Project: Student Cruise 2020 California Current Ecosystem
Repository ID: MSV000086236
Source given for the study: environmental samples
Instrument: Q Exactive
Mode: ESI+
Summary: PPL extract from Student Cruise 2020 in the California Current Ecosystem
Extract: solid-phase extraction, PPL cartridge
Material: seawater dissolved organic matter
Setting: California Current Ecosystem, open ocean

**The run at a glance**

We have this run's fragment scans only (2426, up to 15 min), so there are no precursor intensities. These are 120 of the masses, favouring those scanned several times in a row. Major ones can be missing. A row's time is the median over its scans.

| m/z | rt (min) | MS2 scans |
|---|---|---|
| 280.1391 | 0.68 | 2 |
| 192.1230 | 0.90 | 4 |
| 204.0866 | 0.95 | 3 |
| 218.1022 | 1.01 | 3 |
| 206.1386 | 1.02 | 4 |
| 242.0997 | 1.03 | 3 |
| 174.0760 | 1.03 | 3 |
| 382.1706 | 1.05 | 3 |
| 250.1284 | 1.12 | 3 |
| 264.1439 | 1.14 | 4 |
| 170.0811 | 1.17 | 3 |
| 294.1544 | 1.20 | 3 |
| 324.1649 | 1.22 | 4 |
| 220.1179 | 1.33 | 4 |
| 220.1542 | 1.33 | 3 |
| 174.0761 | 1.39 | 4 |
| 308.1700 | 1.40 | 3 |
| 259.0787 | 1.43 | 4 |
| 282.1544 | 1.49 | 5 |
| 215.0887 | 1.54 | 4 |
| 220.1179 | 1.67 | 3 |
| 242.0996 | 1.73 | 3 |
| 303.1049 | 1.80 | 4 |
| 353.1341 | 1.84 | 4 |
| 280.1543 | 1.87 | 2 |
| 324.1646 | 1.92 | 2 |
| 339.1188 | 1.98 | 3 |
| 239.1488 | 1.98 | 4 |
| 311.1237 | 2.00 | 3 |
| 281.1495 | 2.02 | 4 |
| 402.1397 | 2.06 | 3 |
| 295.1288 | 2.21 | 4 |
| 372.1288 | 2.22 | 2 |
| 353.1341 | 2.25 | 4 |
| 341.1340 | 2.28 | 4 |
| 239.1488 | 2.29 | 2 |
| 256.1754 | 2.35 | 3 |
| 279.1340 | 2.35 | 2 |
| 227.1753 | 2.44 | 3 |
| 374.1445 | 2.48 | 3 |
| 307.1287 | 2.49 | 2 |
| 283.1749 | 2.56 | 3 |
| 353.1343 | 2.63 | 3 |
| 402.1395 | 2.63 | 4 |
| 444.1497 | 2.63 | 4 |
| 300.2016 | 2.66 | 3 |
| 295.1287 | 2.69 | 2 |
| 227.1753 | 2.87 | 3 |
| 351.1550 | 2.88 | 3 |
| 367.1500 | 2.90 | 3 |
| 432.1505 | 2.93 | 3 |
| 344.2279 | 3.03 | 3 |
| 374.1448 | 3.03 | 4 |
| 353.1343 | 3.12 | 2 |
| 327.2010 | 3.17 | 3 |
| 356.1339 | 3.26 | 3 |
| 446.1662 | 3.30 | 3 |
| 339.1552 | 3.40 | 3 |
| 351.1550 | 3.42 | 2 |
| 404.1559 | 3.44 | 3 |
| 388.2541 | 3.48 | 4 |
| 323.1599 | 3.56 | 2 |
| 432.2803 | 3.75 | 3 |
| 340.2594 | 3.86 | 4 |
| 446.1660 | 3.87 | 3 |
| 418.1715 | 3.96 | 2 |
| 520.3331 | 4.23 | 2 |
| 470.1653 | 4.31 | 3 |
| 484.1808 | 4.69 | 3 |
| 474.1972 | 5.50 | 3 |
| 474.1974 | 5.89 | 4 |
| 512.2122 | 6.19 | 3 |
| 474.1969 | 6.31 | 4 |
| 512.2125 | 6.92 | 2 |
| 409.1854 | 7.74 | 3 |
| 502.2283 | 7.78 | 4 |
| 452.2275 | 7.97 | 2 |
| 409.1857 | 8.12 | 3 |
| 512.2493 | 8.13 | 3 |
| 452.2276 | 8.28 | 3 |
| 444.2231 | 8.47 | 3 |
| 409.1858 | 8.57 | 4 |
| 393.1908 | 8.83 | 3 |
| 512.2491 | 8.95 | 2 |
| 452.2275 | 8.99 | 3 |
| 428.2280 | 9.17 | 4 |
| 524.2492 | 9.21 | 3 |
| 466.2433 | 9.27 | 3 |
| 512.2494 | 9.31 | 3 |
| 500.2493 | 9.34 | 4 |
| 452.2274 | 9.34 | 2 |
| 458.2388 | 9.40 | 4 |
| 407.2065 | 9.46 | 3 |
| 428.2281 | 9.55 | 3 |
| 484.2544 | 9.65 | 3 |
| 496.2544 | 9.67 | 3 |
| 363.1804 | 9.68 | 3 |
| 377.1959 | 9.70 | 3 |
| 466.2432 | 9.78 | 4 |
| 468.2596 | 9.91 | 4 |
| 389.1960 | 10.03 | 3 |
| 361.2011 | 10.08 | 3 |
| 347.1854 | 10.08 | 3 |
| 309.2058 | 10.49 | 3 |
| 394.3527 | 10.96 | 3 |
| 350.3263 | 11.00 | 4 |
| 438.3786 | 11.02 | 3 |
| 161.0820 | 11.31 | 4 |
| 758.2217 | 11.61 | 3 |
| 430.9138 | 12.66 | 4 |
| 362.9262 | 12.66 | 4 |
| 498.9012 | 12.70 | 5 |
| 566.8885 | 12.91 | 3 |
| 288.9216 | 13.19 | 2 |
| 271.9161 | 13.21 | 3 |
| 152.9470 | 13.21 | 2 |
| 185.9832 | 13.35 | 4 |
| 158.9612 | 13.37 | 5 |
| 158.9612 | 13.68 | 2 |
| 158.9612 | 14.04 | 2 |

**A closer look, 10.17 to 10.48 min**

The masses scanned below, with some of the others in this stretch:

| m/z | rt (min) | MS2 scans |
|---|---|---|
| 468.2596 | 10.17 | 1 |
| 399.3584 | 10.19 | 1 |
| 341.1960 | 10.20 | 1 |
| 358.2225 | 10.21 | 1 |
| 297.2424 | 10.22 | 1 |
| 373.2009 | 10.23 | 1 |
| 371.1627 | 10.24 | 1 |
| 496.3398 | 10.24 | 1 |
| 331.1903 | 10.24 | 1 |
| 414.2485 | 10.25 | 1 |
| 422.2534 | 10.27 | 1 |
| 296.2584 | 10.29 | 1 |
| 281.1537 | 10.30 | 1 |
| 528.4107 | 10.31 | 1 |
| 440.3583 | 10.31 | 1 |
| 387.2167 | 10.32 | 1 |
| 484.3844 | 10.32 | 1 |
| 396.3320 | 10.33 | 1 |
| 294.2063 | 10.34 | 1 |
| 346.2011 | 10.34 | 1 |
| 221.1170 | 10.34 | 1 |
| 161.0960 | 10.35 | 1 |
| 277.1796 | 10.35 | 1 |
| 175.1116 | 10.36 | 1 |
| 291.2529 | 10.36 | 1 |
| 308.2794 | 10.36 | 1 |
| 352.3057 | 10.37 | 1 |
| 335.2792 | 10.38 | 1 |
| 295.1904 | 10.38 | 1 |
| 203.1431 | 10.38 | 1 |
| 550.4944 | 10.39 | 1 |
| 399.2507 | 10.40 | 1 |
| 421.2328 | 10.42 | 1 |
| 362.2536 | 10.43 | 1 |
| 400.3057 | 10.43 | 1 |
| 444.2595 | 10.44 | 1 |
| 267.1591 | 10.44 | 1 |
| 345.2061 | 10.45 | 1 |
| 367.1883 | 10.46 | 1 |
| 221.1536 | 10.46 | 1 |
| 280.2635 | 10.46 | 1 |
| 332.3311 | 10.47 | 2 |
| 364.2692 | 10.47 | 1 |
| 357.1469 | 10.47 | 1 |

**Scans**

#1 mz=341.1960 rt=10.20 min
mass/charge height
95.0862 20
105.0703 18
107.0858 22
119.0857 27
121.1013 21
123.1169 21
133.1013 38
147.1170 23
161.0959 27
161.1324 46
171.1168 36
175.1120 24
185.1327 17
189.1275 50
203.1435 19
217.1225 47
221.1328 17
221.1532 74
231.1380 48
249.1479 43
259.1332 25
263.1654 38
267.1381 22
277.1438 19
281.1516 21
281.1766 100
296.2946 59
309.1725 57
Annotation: Best ion formula, uncertain: C18H29O6+.
Peak formulas, by exact mass:
- 95.0862 C7H11+
- 105.0703 C8H9+
- 107.0858 C8H11+
- 119.0857 C9H11+
- 121.1013 C9H13+
- 123.1169 C9H15+
- 133.1013 C10H13+
- 147.1170 C11H15+
- 161.0959 C11H13O+
- 161.1324 C12H17+
- 171.1168 C13H15+
- 175.1120 C12H15O+
- 185.1327 C14H17+
- 189.1275 C13H17O+
- 203.1435 C14H19O+
- 221.1328 C17H17+
- 231.1380 C15H19O2+
- 259.1332 C16H19O3+
- 263.1654 C16H23O3+ (C2H6O3 lost)
- 277.1438 C16H21O4+
- 281.1766 C16H25O4+ (C2H4O2 lost)

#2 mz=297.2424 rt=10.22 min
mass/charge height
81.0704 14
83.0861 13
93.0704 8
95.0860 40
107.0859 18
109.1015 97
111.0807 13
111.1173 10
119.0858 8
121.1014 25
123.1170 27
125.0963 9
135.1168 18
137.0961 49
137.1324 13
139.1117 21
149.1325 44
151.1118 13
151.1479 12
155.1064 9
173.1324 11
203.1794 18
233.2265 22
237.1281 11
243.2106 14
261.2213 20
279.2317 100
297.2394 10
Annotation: C18H33O3+; most likely C18H32O3 as [M+H]+. No structure assigned.
Peak formulas, by exact mass:
- 81.0704 C6H9+
- 83.0861 C6H11+
- 93.0704 C7H9+
- 95.0860 C7H11+
- 107.0859 C8H11+
- 109.1015 C8H13+
- 111.0807 C7H11O+
- 111.1173 C8H15+
- 119.0858 C9H11+
- 121.1014 C9H13+
- 123.1170 C9H15+
- 125.0963 C8H13O+
- 135.1168 C10H15+
- 137.0961 C9H13O+
- 137.1324 C10H17+
- 139.1117 C9H15O+
- 149.1325 C11H17+
- 151.1118 C10H15O+
- 151.1479 C11H19+
- 155.1064 C9H15O2+
- 203.1794 C15H23+
- 233.2265 C17H29+ (CH2O2 + H2O lost)
- 261.2213 C18H29O+ (2 H2O lost)

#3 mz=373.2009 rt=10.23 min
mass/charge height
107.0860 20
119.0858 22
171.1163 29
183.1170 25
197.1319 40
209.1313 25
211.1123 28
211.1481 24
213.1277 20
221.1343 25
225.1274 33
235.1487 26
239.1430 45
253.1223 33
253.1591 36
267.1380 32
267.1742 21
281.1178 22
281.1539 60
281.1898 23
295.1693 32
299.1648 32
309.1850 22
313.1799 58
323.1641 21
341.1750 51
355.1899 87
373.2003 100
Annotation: Ion formula C22H29O5+; adduct and structure open.
Peak formulas, by exact mass:
- 107.0860 C8H11+
- 119.0858 C9H11+
- 183.1170 C14H15+
- 211.1123 C15H15O+
- 211.1481 C16H19+
- 213.1277 C15H17O+
- 225.1274 C16H17O+
- 235.1487 C18H19+
- 239.1430 C17H19O+
- 253.1223 C17H17O2+
- 253.1591 C18H21O+
- 267.1380 C18H19O2+
- 281.1539 C19H21O2+ (C3H8O3 lost)
- 295.1693 C20H23O2+ (C2H6O3 lost)
- 299.1648 C19H23O3+ (C3H6O2 lost)
- 309.1850 C21H25O2+ (CH2O2 + H2O lost)
- 313.1799 C20H25O3+ (C2H4O2 lost)
- 341.1750 C21H25O4+ (CH4O lost)
- 373.2003 precursor

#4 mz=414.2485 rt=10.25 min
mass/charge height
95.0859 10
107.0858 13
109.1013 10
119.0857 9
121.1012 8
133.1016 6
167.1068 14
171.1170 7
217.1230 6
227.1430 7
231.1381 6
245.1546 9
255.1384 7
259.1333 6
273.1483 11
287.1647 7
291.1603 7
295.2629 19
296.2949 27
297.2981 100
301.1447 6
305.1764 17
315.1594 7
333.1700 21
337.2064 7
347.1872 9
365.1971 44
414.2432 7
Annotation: Small ions: 171.1170 C13H15+, 133.1016 C10H13+, 121.1012 C9H13+, 119.0857 C9H11+, 109.1013 C8H13+, 107.0858 C8H11+, 95.0859 C7H11+.

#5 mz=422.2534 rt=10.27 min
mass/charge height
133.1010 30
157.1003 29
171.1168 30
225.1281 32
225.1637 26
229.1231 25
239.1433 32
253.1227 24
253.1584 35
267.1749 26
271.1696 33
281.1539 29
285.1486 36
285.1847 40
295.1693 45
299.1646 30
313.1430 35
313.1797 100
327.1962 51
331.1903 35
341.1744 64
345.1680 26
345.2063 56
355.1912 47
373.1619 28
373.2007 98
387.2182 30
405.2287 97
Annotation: C23H36NO6+; most likely C23H32O6 as [M+NH4]+. No structure assigned.
Peak formulas, by exact mass:
- 133.1010 C10H13+
- 171.1168 C13H15+
- 225.1281 C16H17O+
- 225.1637 C17H21+
- 229.1231 C15H17O2+
- 271.1696 C18H23O2+
- 295.1693 C20H23O2+
- 327.1962 C21H27O3+
- 345.2063 C21H29O4+ (C2H7NO2 lost)
- 355.1912 C22H27O4+
- 387.2182 C23H31O5+ (H2O + NH3 lost)
- 405.2287 C23H33O6+ (NH3 lost)

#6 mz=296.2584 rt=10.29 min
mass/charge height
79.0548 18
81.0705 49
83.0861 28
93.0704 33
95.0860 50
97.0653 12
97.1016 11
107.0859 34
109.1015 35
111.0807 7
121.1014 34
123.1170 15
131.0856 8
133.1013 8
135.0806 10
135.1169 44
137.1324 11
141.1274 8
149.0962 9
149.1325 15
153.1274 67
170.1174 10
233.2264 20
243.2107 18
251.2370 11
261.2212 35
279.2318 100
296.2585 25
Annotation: Ion formula C18H34NO2+; adduct and structure open.
Peak formulas, by exact mass:
- 79.0548 C6H7+
- 81.0705 C6H9+
- 83.0861 C6H11+
- 93.0704 C7H9+
- 95.0860 C7H11+
- 97.0653 C6H9O+
- 97.1016 C7H13+
- 107.0859 C8H11+
- 109.1015 C8H13+
- 111.0807 C7H11O+
- 121.1014 C9H13+
- 123.1170 C9H15+
- 131.0856 C10H11+
- 133.1013 C10H13+
- 135.0806 C9H11O+
- 135.1169 C10H15+
- 137.1324 C10H17+
- 141.1274 C9H17O+
- 149.0962 C10H13O+
- 149.1325 C11H17+
- 153.1274 C10H17O+
- 170.1174 C9H16NO2+
- 233.2264 C17H29+ (CH5NO2 lost)
- 243.2107 C18H27+ (2 H2O + NH3 lost)
- 251.2370 C17H31O+ (CH3NO lost)
- 296.2585 precursor

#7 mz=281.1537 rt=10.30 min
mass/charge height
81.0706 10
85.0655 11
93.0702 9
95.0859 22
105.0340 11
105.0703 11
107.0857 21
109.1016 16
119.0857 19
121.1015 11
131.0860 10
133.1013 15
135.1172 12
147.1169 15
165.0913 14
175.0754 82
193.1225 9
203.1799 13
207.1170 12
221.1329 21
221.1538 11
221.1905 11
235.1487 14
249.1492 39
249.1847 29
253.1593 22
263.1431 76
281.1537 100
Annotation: C19H21O2+; most likely C19H20O2 as [M+H]+. No structure assigned.
Peak formulas, by exact mass:
- 81.0706 C6H9+
- 85.0655 C5H9O+
- 93.0702 C7H9+
- 95.0859 C7H11+
- 105.0340 C7H5O+
- 105.0703 C8H9+
- 107.0857 C8H11+
- 109.1016 C8H13+
- 119.0857 C9H11+
- 121.1015 C9H13+
- 131.0860 C10H11+
- 133.1013 C10H13+
- 135.1172 C10H15+
- 147.1169 C11H15+
- 165.0913 C10H13O2+
- 175.0754 C11H11O2+
- 193.1225 C12H17O2+ (C7H4 lost)
- 207.1170 C16H15+ (C3H6O2 lost)
- 221.1329 C17H17+ (C2H4O2 lost)
- 235.1487 C18H19+ (CH2O2 lost)
- 253.1593 C18H21O+ (CO lost)
- 263.1431 C19H19O+ (H2O lost)
- 281.1537 precursor

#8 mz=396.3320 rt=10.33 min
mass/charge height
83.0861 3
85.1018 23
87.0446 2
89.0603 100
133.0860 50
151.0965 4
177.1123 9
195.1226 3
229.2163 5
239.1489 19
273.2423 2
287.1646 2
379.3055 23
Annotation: Tentatively 2-[2-[2-[2-(2-decoxyethoxy)ethoxy]ethoxy]ethoxy]ethanol, CCCCCCCCCCOCCOCCOCCOCCOCCO or a related isomer (C20H42O6, [M+NH4]+). Class: Organooxygen compounds.
Peak formulas, by exact mass:
- 85.1018 C6H13+
- 89.0603 C4H9O2+
- 133.0860 C6H13O3+
- 177.1123 C8H17O4+
- 239.1489 C10H23O6+
- 379.3055 C20H43O6+ (NH3 lost)

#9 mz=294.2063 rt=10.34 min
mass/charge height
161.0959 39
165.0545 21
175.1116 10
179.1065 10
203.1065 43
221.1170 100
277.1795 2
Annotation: Ion formula C17H28NO3+; adduct and structure open.

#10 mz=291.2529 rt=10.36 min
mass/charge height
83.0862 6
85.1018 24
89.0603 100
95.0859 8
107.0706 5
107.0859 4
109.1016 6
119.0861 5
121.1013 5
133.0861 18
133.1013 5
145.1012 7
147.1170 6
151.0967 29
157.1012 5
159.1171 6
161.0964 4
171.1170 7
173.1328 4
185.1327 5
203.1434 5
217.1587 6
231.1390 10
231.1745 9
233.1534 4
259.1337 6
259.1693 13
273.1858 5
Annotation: Tentatively 2-[2-(2-decoxyethoxy)ethoxy]ethanol, CCCCCCCCCCOCCOCCOCCO or a related isomer (C16H34O4, [M+H]+).
Peak formulas, by exact mass:
- 83.0862 C6H11+
- 85.1018 C6H13+
- 95.0859 C7H11+
- 107.0706 C4H11O3+
- 107.0859 C8H11+
- 109.1016 C8H13+
- 119.0861 C9H11+
- 121.1013 C9H13+
- 133.1013 C10H13+
- 147.1170 C11H15+
- 151.0967 C6H15O4+

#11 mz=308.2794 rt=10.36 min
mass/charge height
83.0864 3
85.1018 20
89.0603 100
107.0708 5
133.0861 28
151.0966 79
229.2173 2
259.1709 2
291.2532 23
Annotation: Elutes with scan 10, and together they fit one molecule, C16H34O4, as [M+H]+ there and [M+NH4]+ here. Tentatively 2-[2-(2-decoxyethoxy)ethoxy]ethanol, CCCCCCCCCCOCCOCCOCCO or a related isomer (C16H34O4, [M+NH4]+).
Peak formulas, by exact mass:
- 85.1018 C6H13+
- 107.0708 C4H11O3+
- 151.0966 C6H15O4+
- 291.2532 C16H35O4+ (NH3 lost)

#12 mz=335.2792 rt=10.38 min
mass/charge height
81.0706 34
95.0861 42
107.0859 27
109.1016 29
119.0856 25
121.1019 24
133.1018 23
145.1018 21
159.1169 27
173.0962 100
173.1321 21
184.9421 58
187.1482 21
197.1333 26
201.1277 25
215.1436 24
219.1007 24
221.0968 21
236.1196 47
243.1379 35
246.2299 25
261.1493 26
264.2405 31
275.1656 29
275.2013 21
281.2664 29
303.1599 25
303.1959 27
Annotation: Ion formula C18H39O5+; adduct and structure open. Another ion of the same compound would help confirm this.

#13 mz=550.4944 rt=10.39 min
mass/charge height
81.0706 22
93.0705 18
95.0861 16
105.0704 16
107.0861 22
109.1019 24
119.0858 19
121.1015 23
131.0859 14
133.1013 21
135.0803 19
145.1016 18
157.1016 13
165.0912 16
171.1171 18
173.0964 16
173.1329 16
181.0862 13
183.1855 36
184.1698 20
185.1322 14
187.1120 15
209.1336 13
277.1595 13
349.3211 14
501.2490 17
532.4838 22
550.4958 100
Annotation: C33H64N3O3+; most likely C33H63N3O3 as [M+H]+. No structure assigned. A better scan would help confirm this.
Peak formulas, by exact mass:
- 81.0706 C6H9+
- 93.0705 C7H9+
- 95.0861 C7H11+
- 105.0704 C8H9+
- 107.0861 C8H11+
- 109.1019 C8H13+
- 119.0858 C9H11+
- 121.1015 C9H13+
- 131.0859 C10H11+
- 133.1013 C10H13+
- 135.0803 C9H11O+
- 145.1016 C11H13+
- 157.1016 C12H13+
- 165.0912 C10H13O2+
- 171.1171 C13H15+
- 173.0964 C12H13O+
- 173.1329 C13H17+
- 181.0862 C10H13O3+
- 183.1855 C11H23N2+
- 184.1698 C11H22NO+
- 185.1322 C14H17+
- 187.1120 C13H15O+
- 209.1336 C16H17+
- 532.4838 C33H62N3O2+ (H2O lost)
- 550.4958 precursor

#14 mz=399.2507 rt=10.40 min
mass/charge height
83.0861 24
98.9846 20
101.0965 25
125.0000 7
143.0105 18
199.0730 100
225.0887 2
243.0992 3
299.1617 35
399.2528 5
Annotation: C18H39O7P, seen as [M+H]+. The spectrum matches Tri(butoxyethyl)phosphate, CCCCOCCOP(=O)(OCCOCCCC)OCCOCCCC (MSI level 2).
Peak formulas, by exact mass:
- 83.0861 C6H11+
- 98.9846 H4O4P+
- 101.0965 C6H13O+
- 125.0000 C2H6O4P+
- 143.0105 C2H8O5P+
- 199.0730 C6H16O5P+
- 225.0887 C8H18O5P+
- 243.0992 C8H20O6P+
- 399.2528 precursor

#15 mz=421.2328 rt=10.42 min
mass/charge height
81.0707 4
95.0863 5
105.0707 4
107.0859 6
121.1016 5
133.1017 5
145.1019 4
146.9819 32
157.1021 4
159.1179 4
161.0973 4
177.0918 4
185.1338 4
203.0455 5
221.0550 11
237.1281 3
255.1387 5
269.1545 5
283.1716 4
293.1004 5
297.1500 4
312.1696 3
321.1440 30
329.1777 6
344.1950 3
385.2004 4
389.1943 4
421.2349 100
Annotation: Comes out with scan 14, and the two masses fit one molecule, C18H39O7P, as [M+H]+ there and [M+Na]+ here. Likely Tri(butoxyethyl)phosphate, CCCCOCCOP(=O)(OCCOCCCC)OCCOCCCC (C18H39O7P, [M+Na]+).
Possible structures for C18H39O7P [M+Na]+ (probability):
- Tri(butoxyethyl)phosphate, CCCCOCCOP(=O)(OCCOCCCC)OCCOCCCC 83%
- tris[2-(2-methylpropoxy)ethyl] phosphate, CC(C)COCCOP(=O)(OCCOCC(C)C)OCCOCC(C)C 5%
- something else 12%
Peak formulas, by exact mass:
- 81.0707 C6H9+
- 95.0863 C7H11+
- 105.0707 C8H9+
- 107.0859 C8H11+
- 121.1016 C9H13+
- 133.1017 C10H13+
- 145.1019 C11H13+
- 146.9819 C2H5NaO4P+
- 157.1021 C12H13+
- 159.1179 C12H15+
- 161.0973 C11H13O+
- 177.0918 C11H13O2+
- 185.1338 C14H17+
- 203.0455 C6H13NaO4P+
- 221.0550 C6H15NaO5P+
- 321.1440 C12H27NaO6P+
- 421.2349 precursor

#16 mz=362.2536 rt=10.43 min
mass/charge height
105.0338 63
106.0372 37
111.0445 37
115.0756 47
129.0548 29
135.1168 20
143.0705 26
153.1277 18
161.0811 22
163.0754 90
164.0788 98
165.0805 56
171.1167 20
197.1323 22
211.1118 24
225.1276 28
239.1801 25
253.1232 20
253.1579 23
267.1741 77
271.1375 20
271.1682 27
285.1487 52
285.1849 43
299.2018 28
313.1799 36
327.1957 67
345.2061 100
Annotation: C18H36NO6+; most likely C18H32O6 as [M+NH4]+. No structure assigned. Some main peaks are unassigned, so the spectrum may be mixed.

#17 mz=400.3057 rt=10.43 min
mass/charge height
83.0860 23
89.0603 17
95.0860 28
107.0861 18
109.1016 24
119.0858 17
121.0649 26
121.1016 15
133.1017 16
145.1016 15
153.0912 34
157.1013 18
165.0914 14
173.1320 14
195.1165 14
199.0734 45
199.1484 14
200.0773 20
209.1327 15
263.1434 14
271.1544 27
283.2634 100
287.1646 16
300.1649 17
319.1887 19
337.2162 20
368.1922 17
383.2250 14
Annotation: Best ion formula, uncertain: C22H42NO5+.
Peak formulas, by exact mass:
- 83.0860 C6H11+
- 95.0860 C7H11+
- 107.0861 C8H11+
- 109.1016 C8H13+
- 119.0858 C9H11+
- 121.0649 C8H9O+
- 121.1016 C9H13+
- 133.1017 C10H13+
- 145.1016 C11H13+
- 153.0912 C9H13O2+
- 157.1013 C12H13+
- 165.0914 C10H13O2+
- 199.1484 C15H19+
- 209.1327 C16H17+
- 271.1544 C14H23O5+
- 283.2634 C18H35O2+

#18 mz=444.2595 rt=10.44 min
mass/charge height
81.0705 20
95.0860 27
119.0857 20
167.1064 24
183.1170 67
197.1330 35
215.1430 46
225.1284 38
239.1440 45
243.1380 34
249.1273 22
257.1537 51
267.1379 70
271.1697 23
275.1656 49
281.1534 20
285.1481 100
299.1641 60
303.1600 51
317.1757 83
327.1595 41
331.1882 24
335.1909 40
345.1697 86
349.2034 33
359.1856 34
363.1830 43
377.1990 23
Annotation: C22H38NO8+; most likely C22H34O8 as [M+NH4]+. No structure assigned.
Peak formulas, by exact mass:
- 81.0705 C6H9+
- 95.0860 C7H11+
- 119.0857 C9H11+
- 167.1064 C10H15O2+
- 183.1170 C14H15+
- 197.1330 C15H17+
- 215.1430 C15H19O+
- 225.1284 C16H17O+
- 239.1440 C17H19O+
- 243.1380 C16H19O2+
- 317.1757 C19H25O4+
- 327.1595 C20H23O4+
- 345.1697 C20H25O5+
- 349.2034 C20H29O5+
- 359.1856 C21H27O5+

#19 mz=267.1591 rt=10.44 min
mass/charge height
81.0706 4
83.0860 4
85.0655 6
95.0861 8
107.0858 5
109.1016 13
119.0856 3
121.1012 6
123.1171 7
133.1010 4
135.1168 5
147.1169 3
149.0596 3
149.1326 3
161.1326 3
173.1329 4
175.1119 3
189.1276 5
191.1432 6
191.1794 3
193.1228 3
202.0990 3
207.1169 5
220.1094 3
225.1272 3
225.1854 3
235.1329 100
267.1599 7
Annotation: C15H23O4+; most likely C15H22O4 as [M+H]+. No structure assigned.
Peak formulas, by exact mass:
- 81.0706 C6H9+
- 85.0655 C5H9O+
- 95.0861 C7H11+
- 107.0858 C8H11+
- 109.1016 C8H13+
- 121.1012 C9H13+
- 123.1171 C9H15+
- 133.1010 C10H13+
- 135.1168 C10H15+
- 173.1329 C13H17+ (C2H6O4 lost)
- 189.1276 C13H17O+ (C2H6O3 lost)
- 191.1432 C13H19O+ (C2H4O3 lost)
- 235.1329 C14H19O3+ (CH4O lost)
- 267.1599 precursor

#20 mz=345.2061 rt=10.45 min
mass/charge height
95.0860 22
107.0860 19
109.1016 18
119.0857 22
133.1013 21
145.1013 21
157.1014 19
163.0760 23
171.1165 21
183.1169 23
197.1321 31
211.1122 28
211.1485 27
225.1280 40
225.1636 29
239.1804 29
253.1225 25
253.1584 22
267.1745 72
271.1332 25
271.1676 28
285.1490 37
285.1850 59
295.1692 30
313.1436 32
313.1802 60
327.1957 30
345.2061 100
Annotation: Ion formula C21H29O4+; adduct and structure open.
Peak formulas, by exact mass:
- 95.0860 C7H11+
- 107.0860 C8H11+
- 109.1016 C8H13+
- 119.0857 C9H11+
- 133.1013 C10H13+
- 145.1013 C11H13+
- 157.1014 C12H13+
- 163.0760 C10H11O2+
- 171.1165 C13H15+
- 183.1169 C14H15+
- 211.1122 C15H15O+
- 211.1485 C16H19+
- 225.1280 C16H17O+
- 225.1636 C17H21+
- 239.1804 C18H23+
- 267.1745 C19H23O+ (C2H6O3 lost)
- 271.1332 C17H19O3+ (C4H10O lost)
- 285.1490 C18H21O3+ (C3H8O lost)
- 285.1850 C19H25O2+ (C2H4O2 lost)
- 313.1802 C20H25O3+ (CH4O lost)
- 327.1957 C21H27O3+ (H2O lost)
- 345.2061 precursor

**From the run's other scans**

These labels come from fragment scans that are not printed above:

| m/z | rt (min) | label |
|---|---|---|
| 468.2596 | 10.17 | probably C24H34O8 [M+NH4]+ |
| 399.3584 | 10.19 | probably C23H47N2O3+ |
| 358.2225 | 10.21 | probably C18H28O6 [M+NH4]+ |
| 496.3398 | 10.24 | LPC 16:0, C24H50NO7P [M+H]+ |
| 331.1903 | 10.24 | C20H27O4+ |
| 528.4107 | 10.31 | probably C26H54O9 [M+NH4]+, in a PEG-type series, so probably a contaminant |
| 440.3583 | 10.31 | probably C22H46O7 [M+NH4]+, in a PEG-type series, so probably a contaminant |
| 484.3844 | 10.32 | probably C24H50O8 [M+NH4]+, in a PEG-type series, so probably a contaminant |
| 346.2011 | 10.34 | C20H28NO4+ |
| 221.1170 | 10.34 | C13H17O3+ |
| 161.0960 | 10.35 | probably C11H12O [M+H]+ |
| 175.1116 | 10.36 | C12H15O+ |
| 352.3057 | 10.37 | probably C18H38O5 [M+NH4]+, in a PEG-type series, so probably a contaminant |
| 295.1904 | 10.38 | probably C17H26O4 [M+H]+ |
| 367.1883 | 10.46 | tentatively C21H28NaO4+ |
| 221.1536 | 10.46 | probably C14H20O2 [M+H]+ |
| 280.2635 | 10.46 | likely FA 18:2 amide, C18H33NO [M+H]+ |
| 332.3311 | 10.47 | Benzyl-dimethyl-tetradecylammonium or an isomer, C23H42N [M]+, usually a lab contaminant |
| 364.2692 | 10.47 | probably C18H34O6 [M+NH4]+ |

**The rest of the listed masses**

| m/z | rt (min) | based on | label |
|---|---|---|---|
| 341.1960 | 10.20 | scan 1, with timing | probably [M+H]+ of the molecule that gives 358.2225 (C18H28O6) |
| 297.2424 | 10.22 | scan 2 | probably C18H32O3 [M+H]+ |
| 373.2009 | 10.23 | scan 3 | C22H29O5+ |
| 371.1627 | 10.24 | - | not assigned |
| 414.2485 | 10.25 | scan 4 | not assigned |
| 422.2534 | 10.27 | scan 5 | probably C23H32O6 [M+NH4]+ |
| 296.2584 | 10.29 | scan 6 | C18H34NO2+ |
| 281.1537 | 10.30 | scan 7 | probably C19H20O2 [M+H]+ |
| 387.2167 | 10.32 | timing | probably [M+H-H2O]+ of the molecule that gives 422.2534 (C23H32O6) |
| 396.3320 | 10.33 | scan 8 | tentatively 2-[2-[2-[2-(2-decoxyethoxy)ethoxy]ethoxy]ethoxy]ethanol or an isomer, C20H42O6 [M+NH4]+, usually a lab contaminant |
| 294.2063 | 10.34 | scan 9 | probably C17H28NO3+ |
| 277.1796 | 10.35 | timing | probably [M+H-H2O]+ of the molecule that gives 295.1904 (C17H26O4) |
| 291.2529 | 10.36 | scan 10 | tentatively 2-[2-(2-decoxyethoxy)ethoxy]ethanol or an isomer, C16H34O4 [M+H]+, usually a lab contaminant |
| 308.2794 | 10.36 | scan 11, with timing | probably [M+NH4]+ of the molecule that gives 291.2529 (tentatively 2-[2-(2-decoxyethoxy)ethoxy]ethanol or an isomer), usually a lab contaminant |
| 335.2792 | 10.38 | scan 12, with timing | probably [M+H]+ of the molecule that gives 352.3057 (C18H38O5), in a PEG-type series, so probably a contaminant |
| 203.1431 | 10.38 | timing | probably [M+H-H2O]+ of the molecule that gives 221.1536 (C14H20O2) |
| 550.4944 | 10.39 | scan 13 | probably C33H63N3O3 [M+H]+ |
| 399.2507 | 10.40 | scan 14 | putatively Tri(butoxyethyl)phosphate, C18H39O7P [M+H]+, usually a lab contaminant |
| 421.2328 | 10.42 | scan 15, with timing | probably [M+Na]+ of the molecule that gives 399.2507 (putatively Tri(butoxyethyl)phosphate), usually a lab contaminant |
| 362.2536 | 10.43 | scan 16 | probably C18H32O6 [M+NH4]+ (the spectrum may be mixed) |
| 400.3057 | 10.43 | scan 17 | tentatively C22H42NO5+ |
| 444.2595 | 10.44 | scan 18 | probably C22H34O8 [M+NH4]+ |
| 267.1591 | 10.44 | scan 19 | probably C15H22O4 [M+H]+ |
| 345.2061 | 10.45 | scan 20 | C21H29O4+ |
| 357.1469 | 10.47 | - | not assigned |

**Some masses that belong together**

- At 10.21 min, 2 masses probably come from one molecule, C18H28O6: 358.2225 [M+NH4]+ and 341.1960 [M+H]+.
- At 10.27 min, 2 masses probably come from one molecule, C23H32O6: 422.2534 [M+NH4]+ and 387.2167 [M+H-H2O]+.
- At 10.36 min, 2 masses probably come from one molecule, tentatively 2-[2-(2-decoxyethoxy)ethoxy]ethanol or an isomer (C16H34O4), usually a lab contaminant: 291.2529 [M+H]+ and 308.2794 [M+NH4]+.
- At 10.37 min, 2 masses probably come from one molecule, C18H38O5, in a PEG-type series, so probably a contaminant: 352.3057 [M+NH4]+ and 335.2792 [M+H]+.
- At 10.38 min, 2 masses probably come from one molecule, C17H26O4: 295.1904 [M+H]+ and 277.1796 [M+H-H2O]+.
- At 10.40 min, 2 masses probably come from one molecule, putatively Tri(butoxyethyl)phosphate (C18H39O7P), usually a lab contaminant: 399.2507 [M+H]+ and 421.2328 [M+Na]+.
- At 10.46 min, 2 masses probably come from one molecule, C14H20O2: 221.1536 [M+H]+ and 203.1431 [M+H-H2O]+.